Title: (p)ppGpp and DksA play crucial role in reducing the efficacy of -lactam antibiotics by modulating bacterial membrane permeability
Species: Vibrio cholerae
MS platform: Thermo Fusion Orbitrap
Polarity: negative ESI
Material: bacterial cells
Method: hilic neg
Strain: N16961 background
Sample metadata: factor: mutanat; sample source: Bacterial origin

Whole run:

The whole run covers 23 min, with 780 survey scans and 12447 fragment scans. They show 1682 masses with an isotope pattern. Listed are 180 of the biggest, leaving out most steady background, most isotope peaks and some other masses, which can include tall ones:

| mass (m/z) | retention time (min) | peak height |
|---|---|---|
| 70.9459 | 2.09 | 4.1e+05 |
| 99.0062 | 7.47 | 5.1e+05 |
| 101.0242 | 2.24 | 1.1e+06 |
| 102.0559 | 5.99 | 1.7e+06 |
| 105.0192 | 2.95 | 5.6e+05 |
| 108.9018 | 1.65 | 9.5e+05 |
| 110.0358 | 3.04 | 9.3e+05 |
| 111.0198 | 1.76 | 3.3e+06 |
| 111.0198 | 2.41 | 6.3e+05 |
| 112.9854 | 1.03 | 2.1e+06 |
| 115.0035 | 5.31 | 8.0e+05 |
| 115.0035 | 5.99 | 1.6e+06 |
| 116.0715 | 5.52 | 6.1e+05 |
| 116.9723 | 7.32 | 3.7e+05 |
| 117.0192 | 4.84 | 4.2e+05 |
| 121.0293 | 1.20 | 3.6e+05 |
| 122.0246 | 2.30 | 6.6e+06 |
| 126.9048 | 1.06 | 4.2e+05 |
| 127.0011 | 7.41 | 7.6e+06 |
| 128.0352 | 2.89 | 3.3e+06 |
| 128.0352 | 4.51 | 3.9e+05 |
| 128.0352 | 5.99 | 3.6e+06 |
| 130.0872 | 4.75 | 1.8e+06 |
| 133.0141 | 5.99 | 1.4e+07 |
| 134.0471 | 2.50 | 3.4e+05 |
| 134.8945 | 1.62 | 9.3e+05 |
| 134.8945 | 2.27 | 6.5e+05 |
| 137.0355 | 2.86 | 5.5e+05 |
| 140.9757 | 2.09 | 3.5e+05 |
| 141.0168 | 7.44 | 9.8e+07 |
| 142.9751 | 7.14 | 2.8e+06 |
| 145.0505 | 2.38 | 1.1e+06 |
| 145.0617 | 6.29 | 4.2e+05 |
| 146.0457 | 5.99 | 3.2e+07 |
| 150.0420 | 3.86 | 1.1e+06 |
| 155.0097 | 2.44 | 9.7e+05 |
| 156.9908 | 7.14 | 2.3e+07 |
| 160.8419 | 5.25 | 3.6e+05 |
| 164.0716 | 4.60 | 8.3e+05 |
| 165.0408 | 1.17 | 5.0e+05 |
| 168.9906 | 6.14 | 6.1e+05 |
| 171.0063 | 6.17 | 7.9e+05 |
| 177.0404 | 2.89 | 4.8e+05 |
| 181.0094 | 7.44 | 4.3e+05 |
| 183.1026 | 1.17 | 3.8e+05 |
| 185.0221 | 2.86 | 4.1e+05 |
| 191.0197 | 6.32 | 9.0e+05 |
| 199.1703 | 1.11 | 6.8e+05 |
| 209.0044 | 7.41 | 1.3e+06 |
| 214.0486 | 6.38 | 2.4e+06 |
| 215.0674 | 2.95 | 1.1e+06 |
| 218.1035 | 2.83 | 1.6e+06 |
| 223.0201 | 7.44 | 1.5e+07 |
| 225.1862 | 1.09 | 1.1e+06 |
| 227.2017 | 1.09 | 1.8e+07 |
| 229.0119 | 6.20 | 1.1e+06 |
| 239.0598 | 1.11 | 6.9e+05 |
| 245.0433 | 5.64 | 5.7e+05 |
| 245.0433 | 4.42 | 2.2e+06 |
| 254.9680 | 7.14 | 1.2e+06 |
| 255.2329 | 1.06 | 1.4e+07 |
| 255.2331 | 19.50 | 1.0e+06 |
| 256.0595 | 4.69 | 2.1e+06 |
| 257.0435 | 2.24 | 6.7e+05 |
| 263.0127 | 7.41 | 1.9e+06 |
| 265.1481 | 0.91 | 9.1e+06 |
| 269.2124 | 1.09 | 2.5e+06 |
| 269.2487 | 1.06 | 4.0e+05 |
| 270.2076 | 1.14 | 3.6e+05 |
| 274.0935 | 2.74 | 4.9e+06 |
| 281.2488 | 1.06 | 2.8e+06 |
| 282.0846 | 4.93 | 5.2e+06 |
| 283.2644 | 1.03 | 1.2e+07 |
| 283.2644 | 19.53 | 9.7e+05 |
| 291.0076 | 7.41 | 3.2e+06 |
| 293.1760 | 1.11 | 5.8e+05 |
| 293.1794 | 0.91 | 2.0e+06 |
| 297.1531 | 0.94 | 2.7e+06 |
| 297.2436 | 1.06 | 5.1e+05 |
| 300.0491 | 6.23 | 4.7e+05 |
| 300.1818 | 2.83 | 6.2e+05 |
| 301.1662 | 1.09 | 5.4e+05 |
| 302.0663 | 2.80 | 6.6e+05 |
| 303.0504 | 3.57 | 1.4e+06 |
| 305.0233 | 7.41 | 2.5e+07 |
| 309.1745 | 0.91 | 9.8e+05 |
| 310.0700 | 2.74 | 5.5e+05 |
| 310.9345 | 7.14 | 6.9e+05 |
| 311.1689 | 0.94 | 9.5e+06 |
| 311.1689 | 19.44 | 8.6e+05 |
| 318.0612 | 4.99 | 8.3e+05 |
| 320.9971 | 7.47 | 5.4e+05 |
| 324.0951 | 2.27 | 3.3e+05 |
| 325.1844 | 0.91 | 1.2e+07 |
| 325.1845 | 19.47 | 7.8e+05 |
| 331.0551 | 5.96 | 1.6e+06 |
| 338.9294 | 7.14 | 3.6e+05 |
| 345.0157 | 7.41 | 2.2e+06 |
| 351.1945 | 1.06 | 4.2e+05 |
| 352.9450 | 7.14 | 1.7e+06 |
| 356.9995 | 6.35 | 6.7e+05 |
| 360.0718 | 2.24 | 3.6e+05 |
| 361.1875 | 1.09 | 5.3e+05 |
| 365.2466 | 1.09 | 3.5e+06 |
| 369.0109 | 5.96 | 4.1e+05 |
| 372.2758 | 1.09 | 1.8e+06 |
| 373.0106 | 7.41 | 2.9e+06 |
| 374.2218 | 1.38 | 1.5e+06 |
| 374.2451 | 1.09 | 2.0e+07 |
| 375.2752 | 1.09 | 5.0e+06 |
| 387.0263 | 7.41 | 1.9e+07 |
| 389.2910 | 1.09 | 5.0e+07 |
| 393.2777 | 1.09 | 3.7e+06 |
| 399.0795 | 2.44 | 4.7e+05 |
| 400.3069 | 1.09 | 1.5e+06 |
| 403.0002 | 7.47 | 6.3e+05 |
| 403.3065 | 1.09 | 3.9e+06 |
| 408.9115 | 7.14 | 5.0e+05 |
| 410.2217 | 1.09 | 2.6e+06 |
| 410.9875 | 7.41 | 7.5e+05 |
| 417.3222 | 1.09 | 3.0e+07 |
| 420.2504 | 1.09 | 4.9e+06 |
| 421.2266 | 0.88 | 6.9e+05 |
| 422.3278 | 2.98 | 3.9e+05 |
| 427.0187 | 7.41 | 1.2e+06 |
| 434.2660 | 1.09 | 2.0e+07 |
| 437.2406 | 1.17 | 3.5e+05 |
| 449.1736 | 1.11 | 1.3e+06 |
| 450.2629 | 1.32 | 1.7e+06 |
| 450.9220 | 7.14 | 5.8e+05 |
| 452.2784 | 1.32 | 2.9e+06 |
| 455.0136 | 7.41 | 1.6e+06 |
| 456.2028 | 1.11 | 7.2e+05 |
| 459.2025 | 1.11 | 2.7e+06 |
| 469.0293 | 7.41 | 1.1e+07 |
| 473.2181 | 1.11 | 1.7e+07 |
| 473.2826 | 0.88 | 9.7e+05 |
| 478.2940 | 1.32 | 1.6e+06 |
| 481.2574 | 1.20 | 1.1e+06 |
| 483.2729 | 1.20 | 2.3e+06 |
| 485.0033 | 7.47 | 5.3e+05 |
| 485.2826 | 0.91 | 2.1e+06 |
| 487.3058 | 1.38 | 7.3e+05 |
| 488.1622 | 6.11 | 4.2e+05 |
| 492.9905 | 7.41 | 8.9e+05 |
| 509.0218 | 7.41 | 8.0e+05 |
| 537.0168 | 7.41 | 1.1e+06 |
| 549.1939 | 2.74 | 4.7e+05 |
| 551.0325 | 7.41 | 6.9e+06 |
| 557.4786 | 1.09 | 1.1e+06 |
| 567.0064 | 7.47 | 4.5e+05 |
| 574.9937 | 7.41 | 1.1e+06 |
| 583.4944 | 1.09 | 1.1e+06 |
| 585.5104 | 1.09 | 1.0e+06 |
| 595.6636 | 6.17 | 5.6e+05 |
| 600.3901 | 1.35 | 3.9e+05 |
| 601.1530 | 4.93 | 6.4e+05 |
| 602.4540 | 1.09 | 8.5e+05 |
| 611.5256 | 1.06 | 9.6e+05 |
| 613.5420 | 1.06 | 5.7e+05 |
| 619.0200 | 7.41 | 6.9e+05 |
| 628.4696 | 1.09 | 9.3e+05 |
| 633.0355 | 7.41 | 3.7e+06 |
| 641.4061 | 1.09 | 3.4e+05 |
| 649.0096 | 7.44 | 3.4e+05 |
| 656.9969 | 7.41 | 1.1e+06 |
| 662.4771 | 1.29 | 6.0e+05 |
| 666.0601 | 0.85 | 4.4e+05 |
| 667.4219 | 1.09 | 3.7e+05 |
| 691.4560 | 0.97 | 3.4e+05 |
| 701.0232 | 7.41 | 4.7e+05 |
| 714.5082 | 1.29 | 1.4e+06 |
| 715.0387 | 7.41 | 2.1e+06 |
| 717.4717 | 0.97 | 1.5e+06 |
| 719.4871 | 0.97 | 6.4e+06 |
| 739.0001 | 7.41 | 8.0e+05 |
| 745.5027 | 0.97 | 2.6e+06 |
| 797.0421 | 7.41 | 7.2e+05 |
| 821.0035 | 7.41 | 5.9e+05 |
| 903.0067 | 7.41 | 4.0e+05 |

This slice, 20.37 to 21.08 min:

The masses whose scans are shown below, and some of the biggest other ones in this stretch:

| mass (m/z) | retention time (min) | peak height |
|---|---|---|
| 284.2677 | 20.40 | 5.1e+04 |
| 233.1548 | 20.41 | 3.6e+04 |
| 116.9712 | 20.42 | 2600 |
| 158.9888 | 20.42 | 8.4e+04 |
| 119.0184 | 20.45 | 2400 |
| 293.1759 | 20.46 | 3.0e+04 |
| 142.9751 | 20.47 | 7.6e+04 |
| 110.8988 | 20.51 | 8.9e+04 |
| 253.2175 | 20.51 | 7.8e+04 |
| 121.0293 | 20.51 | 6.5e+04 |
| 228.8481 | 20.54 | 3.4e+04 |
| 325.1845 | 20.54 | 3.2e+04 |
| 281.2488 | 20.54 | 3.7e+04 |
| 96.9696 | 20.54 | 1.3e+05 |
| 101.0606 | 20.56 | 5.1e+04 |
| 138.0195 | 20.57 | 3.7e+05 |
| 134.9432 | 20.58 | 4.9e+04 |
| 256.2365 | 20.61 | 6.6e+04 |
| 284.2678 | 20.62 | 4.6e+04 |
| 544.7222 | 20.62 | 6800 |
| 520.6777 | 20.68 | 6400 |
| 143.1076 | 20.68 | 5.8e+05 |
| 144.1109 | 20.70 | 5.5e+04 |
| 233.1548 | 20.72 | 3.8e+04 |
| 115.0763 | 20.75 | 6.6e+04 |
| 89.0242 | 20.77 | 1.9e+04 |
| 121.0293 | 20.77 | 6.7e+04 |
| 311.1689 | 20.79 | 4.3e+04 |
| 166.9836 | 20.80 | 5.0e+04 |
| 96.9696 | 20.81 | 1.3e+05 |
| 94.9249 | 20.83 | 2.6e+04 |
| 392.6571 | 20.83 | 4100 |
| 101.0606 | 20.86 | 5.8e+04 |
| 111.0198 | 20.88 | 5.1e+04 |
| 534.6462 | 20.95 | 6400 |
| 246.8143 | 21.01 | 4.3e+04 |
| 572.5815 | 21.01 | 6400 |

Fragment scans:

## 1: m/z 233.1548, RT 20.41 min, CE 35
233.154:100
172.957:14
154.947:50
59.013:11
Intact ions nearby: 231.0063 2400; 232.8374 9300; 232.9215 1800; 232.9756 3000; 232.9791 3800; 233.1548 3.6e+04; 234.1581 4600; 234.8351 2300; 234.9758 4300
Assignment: The ion is C15H21O2-. A better scan would help confirm this.

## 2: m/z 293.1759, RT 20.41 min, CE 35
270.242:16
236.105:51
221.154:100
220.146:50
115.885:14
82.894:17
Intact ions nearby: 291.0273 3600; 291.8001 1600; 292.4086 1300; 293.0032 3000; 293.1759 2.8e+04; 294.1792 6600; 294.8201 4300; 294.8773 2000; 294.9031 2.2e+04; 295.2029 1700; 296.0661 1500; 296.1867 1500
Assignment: Ranked ion formulas (unconfirmed): C17H25O4-, score 0.85.

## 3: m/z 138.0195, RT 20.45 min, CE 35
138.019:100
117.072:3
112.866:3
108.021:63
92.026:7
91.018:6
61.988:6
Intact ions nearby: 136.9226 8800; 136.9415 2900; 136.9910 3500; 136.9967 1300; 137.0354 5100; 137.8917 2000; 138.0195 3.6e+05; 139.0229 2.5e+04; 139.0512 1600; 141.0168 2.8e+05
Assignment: C6H4NO3-; most likely C6H5NO3 as [M-H]-. No structure assigned.

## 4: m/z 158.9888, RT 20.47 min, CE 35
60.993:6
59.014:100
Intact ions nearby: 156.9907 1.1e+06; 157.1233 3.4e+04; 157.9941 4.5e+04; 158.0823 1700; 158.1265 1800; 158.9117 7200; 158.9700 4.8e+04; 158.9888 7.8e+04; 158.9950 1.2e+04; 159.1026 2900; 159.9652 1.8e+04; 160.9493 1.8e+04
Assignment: Ranked ion formulas (unconfirmed): C3H8ClO3S-, score 0.17.

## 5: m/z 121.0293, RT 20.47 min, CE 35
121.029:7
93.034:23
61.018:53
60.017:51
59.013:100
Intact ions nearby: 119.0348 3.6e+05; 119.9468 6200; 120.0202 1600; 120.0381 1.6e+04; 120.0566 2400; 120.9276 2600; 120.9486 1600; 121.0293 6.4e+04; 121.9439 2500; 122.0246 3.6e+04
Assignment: C7H5O2-; most likely C7H6O2 as [M-H]-. No structure assigned.

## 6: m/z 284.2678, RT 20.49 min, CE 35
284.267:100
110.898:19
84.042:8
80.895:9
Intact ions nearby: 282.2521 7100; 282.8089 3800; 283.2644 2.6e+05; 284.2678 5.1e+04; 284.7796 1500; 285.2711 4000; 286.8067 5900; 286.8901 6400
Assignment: Best ion formula, uncertain: C18H35O2-. The selected precursor is its M+1 isotope peak.

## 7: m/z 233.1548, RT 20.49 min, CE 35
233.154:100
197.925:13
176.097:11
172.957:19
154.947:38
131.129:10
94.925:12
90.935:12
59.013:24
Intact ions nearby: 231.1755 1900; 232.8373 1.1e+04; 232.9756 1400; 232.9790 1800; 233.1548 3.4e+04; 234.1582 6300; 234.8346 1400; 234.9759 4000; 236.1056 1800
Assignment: Best ion formula, uncertain: C15H21O2-. A better scan would help confirm this.

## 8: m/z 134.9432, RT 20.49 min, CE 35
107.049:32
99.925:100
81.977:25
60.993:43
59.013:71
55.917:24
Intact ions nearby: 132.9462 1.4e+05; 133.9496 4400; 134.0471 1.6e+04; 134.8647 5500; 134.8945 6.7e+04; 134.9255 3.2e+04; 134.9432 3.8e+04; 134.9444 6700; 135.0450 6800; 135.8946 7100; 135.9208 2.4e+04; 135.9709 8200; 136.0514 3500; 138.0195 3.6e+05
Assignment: No confident match or formula. The spectrum may be mixed.

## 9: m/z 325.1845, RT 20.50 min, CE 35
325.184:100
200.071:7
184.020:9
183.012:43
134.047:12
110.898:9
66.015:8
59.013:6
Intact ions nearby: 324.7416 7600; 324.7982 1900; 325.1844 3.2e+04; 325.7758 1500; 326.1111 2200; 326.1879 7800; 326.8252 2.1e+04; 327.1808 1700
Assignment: C18H29O3S-; most likely C18H30O3S as [M-H]-. No structure assigned. Likely class: Benzene and substituted derivatives.
Assigned peaks: 59.013 = C2H3O2-; 183.012 = C8H7O3S-; 184.020 = C8H8O3S-•; 325.184 = precursor
Chance of each structure for C18H30O3S [M-H]-: 4-dodecan-3-ylbenzenesulfonic acid, CCCCCCCCCC(CC)c1ccc(S(=O)(=O)O)cc1 14%; 4-dodecan-2-ylbenzenesulfonic acid, CCCCCCCCCCC(C)c1ccc(S(=O)(=O)O)cc1 8%; Dodecylbenzenesulfonic acid, CCCCCCCCCCCCc1ccc(S(=O)(=O)O)cc1 6%; 4-dodecan-4-ylbenzenesulfonic acid, CCCCCCCCC(CCC)c1ccc(S(=O)(=O)O)cc1 4%; 4-dodecan-5-ylbenzenesulfonic acid, CCCCCCCC(CCCC)c1ccc(S(=O)(=O)O)cc1 4%; none of these 64%

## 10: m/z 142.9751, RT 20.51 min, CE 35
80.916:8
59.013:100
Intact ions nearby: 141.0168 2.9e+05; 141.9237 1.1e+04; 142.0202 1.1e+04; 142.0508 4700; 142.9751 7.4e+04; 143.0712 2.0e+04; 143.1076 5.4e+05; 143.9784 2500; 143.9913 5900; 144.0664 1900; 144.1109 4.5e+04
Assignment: Best ion formula, uncertain: C2H4ClO5-. Another ion of the same compound would help confirm this. The spectrum may be mixed.

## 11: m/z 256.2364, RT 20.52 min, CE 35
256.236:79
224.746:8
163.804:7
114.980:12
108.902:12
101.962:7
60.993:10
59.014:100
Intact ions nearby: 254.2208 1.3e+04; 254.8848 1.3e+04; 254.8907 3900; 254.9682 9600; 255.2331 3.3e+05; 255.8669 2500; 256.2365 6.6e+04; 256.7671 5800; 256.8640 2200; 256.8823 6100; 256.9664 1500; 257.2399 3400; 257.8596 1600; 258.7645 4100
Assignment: C16H31O2-; most likely C16H32O2 as [M-H]-. No structure assigned. The selected precursor is its M+1 isotope peak.

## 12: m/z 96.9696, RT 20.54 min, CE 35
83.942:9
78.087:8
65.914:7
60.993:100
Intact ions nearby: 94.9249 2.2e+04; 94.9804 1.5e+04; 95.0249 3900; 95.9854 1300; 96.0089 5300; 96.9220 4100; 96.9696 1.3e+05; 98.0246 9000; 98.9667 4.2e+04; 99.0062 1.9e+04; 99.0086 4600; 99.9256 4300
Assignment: Best ion formula, uncertain: CH2ClO3-. A better scan would help confirm this.
Assigned peaks: 60.993 = CHO3- (loss of HCl)
Chance of each structure: Carbonic acid, O=C(O)O as [M+Cl]- 20%; chloromethanetriol, OC(O)(O)Cl as [M-H]- 9%; none of these 71%

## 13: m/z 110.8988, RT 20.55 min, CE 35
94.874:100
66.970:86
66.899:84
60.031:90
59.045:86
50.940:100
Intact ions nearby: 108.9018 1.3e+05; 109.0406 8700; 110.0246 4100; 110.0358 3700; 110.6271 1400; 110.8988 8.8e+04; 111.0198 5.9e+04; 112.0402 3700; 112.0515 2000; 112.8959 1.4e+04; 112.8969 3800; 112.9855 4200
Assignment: Likely inorganic or metal-containing ion.

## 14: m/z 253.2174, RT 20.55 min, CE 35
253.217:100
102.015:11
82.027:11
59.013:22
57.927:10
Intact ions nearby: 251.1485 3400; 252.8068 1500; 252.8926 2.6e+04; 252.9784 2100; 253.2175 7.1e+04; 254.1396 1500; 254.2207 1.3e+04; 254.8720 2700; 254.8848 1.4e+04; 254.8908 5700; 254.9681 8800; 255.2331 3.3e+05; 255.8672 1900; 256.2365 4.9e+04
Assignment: Best ion formula, uncertain: C16H29O2-.

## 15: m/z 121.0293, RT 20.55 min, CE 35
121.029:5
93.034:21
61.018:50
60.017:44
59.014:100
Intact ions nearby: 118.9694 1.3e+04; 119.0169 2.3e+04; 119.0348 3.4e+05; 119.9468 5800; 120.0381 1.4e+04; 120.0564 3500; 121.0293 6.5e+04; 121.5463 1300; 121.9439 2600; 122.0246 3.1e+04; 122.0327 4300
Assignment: C7H5O2-; most likely C7H6O2 as [M-H]-. No structure assigned.

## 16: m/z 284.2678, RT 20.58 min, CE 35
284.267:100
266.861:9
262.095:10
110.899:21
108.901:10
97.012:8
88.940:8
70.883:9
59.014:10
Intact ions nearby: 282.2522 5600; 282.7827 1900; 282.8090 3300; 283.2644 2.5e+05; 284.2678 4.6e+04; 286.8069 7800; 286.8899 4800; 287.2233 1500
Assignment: Best ion formula, uncertain: C18H35O2-. The selected precursor is its M+1 isotope peak.

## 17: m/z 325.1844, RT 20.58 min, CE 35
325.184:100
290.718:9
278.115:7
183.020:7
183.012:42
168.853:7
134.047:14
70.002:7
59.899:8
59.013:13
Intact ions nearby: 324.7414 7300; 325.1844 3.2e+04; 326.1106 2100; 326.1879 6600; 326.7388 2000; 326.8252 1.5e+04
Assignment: The ion is C18H29O3S-. A better scan would help confirm this.

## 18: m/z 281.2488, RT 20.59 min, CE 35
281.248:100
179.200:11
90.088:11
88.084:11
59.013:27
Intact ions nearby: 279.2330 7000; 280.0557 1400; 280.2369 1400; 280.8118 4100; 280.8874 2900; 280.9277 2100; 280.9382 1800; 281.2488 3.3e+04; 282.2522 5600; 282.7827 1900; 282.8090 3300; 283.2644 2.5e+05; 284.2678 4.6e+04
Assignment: Best ion formula, uncertain: C18H33O2-.

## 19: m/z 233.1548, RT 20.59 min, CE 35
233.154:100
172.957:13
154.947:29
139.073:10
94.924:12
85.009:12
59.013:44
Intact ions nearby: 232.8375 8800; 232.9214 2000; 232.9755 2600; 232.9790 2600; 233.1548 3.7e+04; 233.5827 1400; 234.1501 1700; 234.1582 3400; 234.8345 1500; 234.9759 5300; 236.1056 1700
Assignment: The ion is C15H21O2-. A better scan would help confirm this.

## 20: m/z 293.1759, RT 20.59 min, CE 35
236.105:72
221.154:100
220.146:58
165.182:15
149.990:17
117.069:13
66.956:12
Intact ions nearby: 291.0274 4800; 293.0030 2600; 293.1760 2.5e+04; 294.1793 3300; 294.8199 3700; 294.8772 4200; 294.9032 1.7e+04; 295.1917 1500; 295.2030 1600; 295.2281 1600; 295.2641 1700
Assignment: Ranked ion formulas (unconfirmed): C17H25O4-, score 0.84.

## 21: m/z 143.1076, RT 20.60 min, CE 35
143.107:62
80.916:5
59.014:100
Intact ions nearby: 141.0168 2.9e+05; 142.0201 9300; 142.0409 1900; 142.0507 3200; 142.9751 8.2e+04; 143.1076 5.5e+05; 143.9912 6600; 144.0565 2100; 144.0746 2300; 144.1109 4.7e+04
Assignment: C8H15O2-; most likely C8H16O2 as [M-H]-. No structure assigned.
Assigned peaks: 59.014 = C2H3O2- (loss of C6H12); 143.107 = precursor
Chance of each structure for C8H16O2 [M-H]-: Hexyl acetate, CCCCCCOC(C)=O 25%; none of these 75%

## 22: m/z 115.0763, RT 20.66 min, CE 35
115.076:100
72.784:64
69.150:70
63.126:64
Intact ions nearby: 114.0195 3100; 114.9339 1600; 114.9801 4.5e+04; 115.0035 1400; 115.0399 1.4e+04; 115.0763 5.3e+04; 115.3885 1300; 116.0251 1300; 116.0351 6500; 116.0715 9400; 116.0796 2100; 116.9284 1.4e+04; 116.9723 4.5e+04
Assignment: Best ion formula, uncertain: C6H11O2-. A better scan would help confirm this. Much of the strong signal is not assigned to this ion. The spectrum may be mixed.

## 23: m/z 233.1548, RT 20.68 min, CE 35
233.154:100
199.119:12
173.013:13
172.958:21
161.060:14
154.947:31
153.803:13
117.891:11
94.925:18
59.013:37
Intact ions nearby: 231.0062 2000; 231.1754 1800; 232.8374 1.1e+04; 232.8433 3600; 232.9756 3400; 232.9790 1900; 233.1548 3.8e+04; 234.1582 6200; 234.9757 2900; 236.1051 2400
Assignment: Best ion formula, uncertain: C15H21O2-. A better scan would help confirm this.

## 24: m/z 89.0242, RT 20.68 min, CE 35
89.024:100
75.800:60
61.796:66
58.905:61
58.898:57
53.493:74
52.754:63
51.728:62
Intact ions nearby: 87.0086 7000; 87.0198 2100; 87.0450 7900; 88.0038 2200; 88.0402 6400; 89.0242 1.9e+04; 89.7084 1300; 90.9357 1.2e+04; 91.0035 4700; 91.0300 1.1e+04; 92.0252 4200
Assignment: The ion is C3H5O3-. Possibly formed in the source. Much of the strong signal is not assigned to this ion.

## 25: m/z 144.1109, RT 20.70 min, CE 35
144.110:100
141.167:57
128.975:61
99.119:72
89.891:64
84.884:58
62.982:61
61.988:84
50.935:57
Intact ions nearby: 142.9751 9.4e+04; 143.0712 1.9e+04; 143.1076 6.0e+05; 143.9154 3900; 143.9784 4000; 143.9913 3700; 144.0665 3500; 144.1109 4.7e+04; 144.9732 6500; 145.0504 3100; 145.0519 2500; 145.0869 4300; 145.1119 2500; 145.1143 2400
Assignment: Best ion formula, uncertain: C8H15O2-. The selected precursor is its M+1 isotope peak.

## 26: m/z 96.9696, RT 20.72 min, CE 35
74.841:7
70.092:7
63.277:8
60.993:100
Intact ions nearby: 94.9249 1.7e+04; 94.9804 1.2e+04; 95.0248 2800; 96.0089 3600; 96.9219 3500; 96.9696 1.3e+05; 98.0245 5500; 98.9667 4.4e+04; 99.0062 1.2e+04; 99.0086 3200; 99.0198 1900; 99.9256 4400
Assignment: CH2ClO3-; most likely CH3ClO3 as [M-H]-. No structure assigned. A better scan would help confirm this.
Assigned peaks: 60.993 = CHO3- (loss of HCl)
Chance of each structure: chloromethanetriol, OC(O)(O)Cl as [M-H]- 28%; Carbonic acid, O=C(O)O as [M+Cl]- 11%; none of these 61%

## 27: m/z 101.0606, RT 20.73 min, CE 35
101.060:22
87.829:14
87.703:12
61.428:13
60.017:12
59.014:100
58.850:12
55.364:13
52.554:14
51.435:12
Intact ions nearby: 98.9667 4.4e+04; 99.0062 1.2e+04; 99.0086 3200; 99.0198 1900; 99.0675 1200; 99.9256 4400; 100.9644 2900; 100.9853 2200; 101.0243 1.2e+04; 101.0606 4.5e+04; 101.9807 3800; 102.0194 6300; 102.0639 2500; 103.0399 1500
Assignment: C5H9O2-; most likely C5H10O2 as [M-H]-. No structure assigned.

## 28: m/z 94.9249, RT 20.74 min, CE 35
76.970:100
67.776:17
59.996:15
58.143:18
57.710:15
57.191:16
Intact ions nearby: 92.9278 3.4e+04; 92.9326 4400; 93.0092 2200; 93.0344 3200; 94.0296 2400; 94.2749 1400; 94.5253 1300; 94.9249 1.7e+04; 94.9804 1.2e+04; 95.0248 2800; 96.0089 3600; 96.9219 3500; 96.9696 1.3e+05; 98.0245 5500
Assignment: Likely inorganic or metal-containing ion. A better scan would help confirm this. The spectrum may be mixed.

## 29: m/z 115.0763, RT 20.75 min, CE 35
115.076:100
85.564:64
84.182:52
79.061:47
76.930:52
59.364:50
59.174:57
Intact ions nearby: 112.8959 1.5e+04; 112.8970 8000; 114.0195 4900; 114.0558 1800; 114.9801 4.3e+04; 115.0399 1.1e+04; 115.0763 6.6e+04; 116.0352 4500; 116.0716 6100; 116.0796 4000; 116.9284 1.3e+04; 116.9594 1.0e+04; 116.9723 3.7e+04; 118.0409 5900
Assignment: The ion is C6H11O2-. A better scan would help confirm this. Much of the strong signal is not assigned to this ion.

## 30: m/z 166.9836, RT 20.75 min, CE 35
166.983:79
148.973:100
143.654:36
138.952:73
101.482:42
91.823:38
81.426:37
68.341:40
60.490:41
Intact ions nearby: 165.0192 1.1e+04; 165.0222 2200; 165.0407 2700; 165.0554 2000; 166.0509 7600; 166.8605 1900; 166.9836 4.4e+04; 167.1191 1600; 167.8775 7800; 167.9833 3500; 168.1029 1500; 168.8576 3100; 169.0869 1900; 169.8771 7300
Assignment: Likely inorganic or metal-containing ion. A better scan would help confirm this.

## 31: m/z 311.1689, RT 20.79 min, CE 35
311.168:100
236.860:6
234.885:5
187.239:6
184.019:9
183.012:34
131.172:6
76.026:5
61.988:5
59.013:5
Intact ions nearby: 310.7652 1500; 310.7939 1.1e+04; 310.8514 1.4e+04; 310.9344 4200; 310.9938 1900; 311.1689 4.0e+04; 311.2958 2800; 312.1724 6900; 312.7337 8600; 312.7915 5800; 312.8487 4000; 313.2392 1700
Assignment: The ion is C17H27O3S-. Likely class: Benzene and substituted derivatives. A better scan would help confirm this.
Assigned peaks: 59.013 = C2H3O2-; 183.012 = C8H7O3S-; 184.019 = C8H8O3S-•; 311.168 = precursor

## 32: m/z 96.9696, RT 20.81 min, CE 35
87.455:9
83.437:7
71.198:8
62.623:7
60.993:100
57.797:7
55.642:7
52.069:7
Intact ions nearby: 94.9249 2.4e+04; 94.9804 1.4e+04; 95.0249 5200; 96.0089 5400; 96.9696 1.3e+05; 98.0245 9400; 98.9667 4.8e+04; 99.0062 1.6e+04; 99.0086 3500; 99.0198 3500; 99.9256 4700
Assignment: Best ion formula, uncertain: CH2ClO3-. A better scan would help confirm this.
Assigned peaks: 60.993 = CHO3- (loss of HCl)
Chance of each structure: Carbonic acid, O=C(O)O as [M+Cl]- 20%; chloromethanetriol, OC(O)(O)Cl as [M-H]- 9%; none of these 71%

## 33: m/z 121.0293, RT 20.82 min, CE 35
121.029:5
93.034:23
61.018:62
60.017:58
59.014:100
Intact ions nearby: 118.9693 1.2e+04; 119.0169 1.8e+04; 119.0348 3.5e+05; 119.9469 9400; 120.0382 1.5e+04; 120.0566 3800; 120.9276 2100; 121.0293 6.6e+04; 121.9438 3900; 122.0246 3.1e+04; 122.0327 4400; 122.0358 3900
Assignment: C7H5O2-; most likely C7H6O2 as [M-H]-. No structure assigned.

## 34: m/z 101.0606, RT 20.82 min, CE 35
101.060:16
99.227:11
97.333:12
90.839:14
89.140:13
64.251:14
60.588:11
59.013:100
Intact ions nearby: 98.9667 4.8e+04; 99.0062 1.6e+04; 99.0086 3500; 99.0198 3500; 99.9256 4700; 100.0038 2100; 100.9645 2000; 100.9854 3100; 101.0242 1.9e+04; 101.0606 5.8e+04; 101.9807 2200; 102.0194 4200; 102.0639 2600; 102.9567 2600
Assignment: C5H9O2-; most likely C5H10O2 as [M-H]-. No structure assigned. A better scan would help confirm this.
Assigned peaks: 59.013 = C2H3O2- (loss of C3H6); 101.060 = precursor

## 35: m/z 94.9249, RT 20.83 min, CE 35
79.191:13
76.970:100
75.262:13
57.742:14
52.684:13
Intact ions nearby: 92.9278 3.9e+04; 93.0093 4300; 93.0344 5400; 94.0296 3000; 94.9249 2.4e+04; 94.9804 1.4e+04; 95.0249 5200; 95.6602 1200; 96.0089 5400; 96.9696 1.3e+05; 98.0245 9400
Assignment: Likely inorganic or metal-containing ion. A better scan would help confirm this.

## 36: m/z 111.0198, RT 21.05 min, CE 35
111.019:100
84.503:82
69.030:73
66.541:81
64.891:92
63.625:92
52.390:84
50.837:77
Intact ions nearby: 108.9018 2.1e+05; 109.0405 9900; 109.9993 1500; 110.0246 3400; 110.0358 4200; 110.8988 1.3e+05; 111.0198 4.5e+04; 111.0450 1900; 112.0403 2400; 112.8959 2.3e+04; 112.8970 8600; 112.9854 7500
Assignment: The ion is C4H3N2O2-. A better scan would help confirm this. Much of the strong signal is not assigned to this ion. The spectrum may be mixed.

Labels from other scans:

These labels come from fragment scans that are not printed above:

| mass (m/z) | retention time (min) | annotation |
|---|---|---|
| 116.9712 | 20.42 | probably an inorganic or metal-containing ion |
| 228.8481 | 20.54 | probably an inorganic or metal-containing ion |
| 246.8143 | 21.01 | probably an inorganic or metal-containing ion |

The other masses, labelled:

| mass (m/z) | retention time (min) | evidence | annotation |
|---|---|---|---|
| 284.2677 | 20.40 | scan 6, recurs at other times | perhaps an isotope peak of C18H35O2- (perhaps background, or a peak's tail) |
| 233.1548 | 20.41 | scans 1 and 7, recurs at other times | probably C15H21O2- (perhaps background, or a peak's tail) |
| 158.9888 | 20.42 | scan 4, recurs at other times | unknown (perhaps background, or a peak's tail) |
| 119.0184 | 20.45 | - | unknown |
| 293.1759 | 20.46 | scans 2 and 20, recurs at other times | unknown (perhaps background, or a peak's tail) |
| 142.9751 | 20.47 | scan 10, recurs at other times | tentatively C2H4ClO5- (the spectrum may be mixed) (perhaps background, or a peak's tail) |
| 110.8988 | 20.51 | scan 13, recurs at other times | probably an inorganic or metal-containing ion (perhaps background, or a peak's tail) |
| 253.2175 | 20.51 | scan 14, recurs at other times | tentatively C16H29O2- (perhaps background, or a peak's tail) |
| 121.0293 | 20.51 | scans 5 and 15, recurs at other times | probably C7H6O2 [M-H]- (perhaps background, or a peak's tail) |
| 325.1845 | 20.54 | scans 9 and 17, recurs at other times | probably C18H30O3S [M-H]- (perhaps background, or a peak's tail) |
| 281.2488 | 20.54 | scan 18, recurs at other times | tentatively C18H33O2- (perhaps background, or a peak's tail) |
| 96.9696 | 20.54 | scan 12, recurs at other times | tentatively CH2ClO3- (perhaps background, or a peak's tail) |
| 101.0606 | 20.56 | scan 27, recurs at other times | probably C5H10O2 [M-H]- (perhaps background, or a peak's tail) |
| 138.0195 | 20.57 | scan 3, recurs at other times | probably C6H5NO3 [M-H]- (perhaps background, or a peak's tail) |
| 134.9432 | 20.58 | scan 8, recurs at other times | unknown (perhaps background, or a peak's tail) |
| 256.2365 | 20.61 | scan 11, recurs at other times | perhaps an isotope peak of C16H31O2- (perhaps background, or a peak's tail) |
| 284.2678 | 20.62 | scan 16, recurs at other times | perhaps an isotope peak of C18H35O2- (perhaps background, or a peak's tail) |
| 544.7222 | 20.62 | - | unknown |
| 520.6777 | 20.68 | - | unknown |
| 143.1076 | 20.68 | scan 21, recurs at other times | probably C8H16O2 [M-H]- (perhaps background, or a peak's tail) |
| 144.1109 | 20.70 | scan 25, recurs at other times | perhaps an isotope peak of C8H15O2- (perhaps background, or a peak's tail) |
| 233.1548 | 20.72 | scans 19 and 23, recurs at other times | probably C15H21O2- (perhaps background, or a peak's tail) |
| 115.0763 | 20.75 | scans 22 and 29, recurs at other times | tentatively C6H11O2- (the spectrum may be mixed) (perhaps background, or a peak's tail) |
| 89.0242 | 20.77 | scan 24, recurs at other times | probably C3H5O3- (the spectrum may be mixed) (perhaps background, or a peak's tail) |
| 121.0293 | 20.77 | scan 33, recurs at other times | probably C7H6O2 [M-H]- (perhaps background, or a peak's tail) |
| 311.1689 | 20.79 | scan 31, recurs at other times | probably C17H27O3S- (perhaps background, or a peak's tail) |
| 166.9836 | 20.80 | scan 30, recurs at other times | probably an inorganic or metal-containing ion (perhaps background, or a peak's tail) |
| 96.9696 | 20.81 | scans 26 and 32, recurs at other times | probably CH3ClO3 [M-H]- (perhaps background, or a peak's tail) |
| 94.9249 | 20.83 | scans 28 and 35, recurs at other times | probably an inorganic or metal-containing ion (perhaps background, or a peak's tail) |
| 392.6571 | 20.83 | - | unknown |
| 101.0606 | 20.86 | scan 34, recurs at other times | probably C5H10O2 [M-H]- (perhaps background, or a peak's tail) |
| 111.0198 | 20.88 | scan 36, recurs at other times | probably C4H3N2O2- (the spectrum may be mixed) (perhaps background, or a peak's tail) |
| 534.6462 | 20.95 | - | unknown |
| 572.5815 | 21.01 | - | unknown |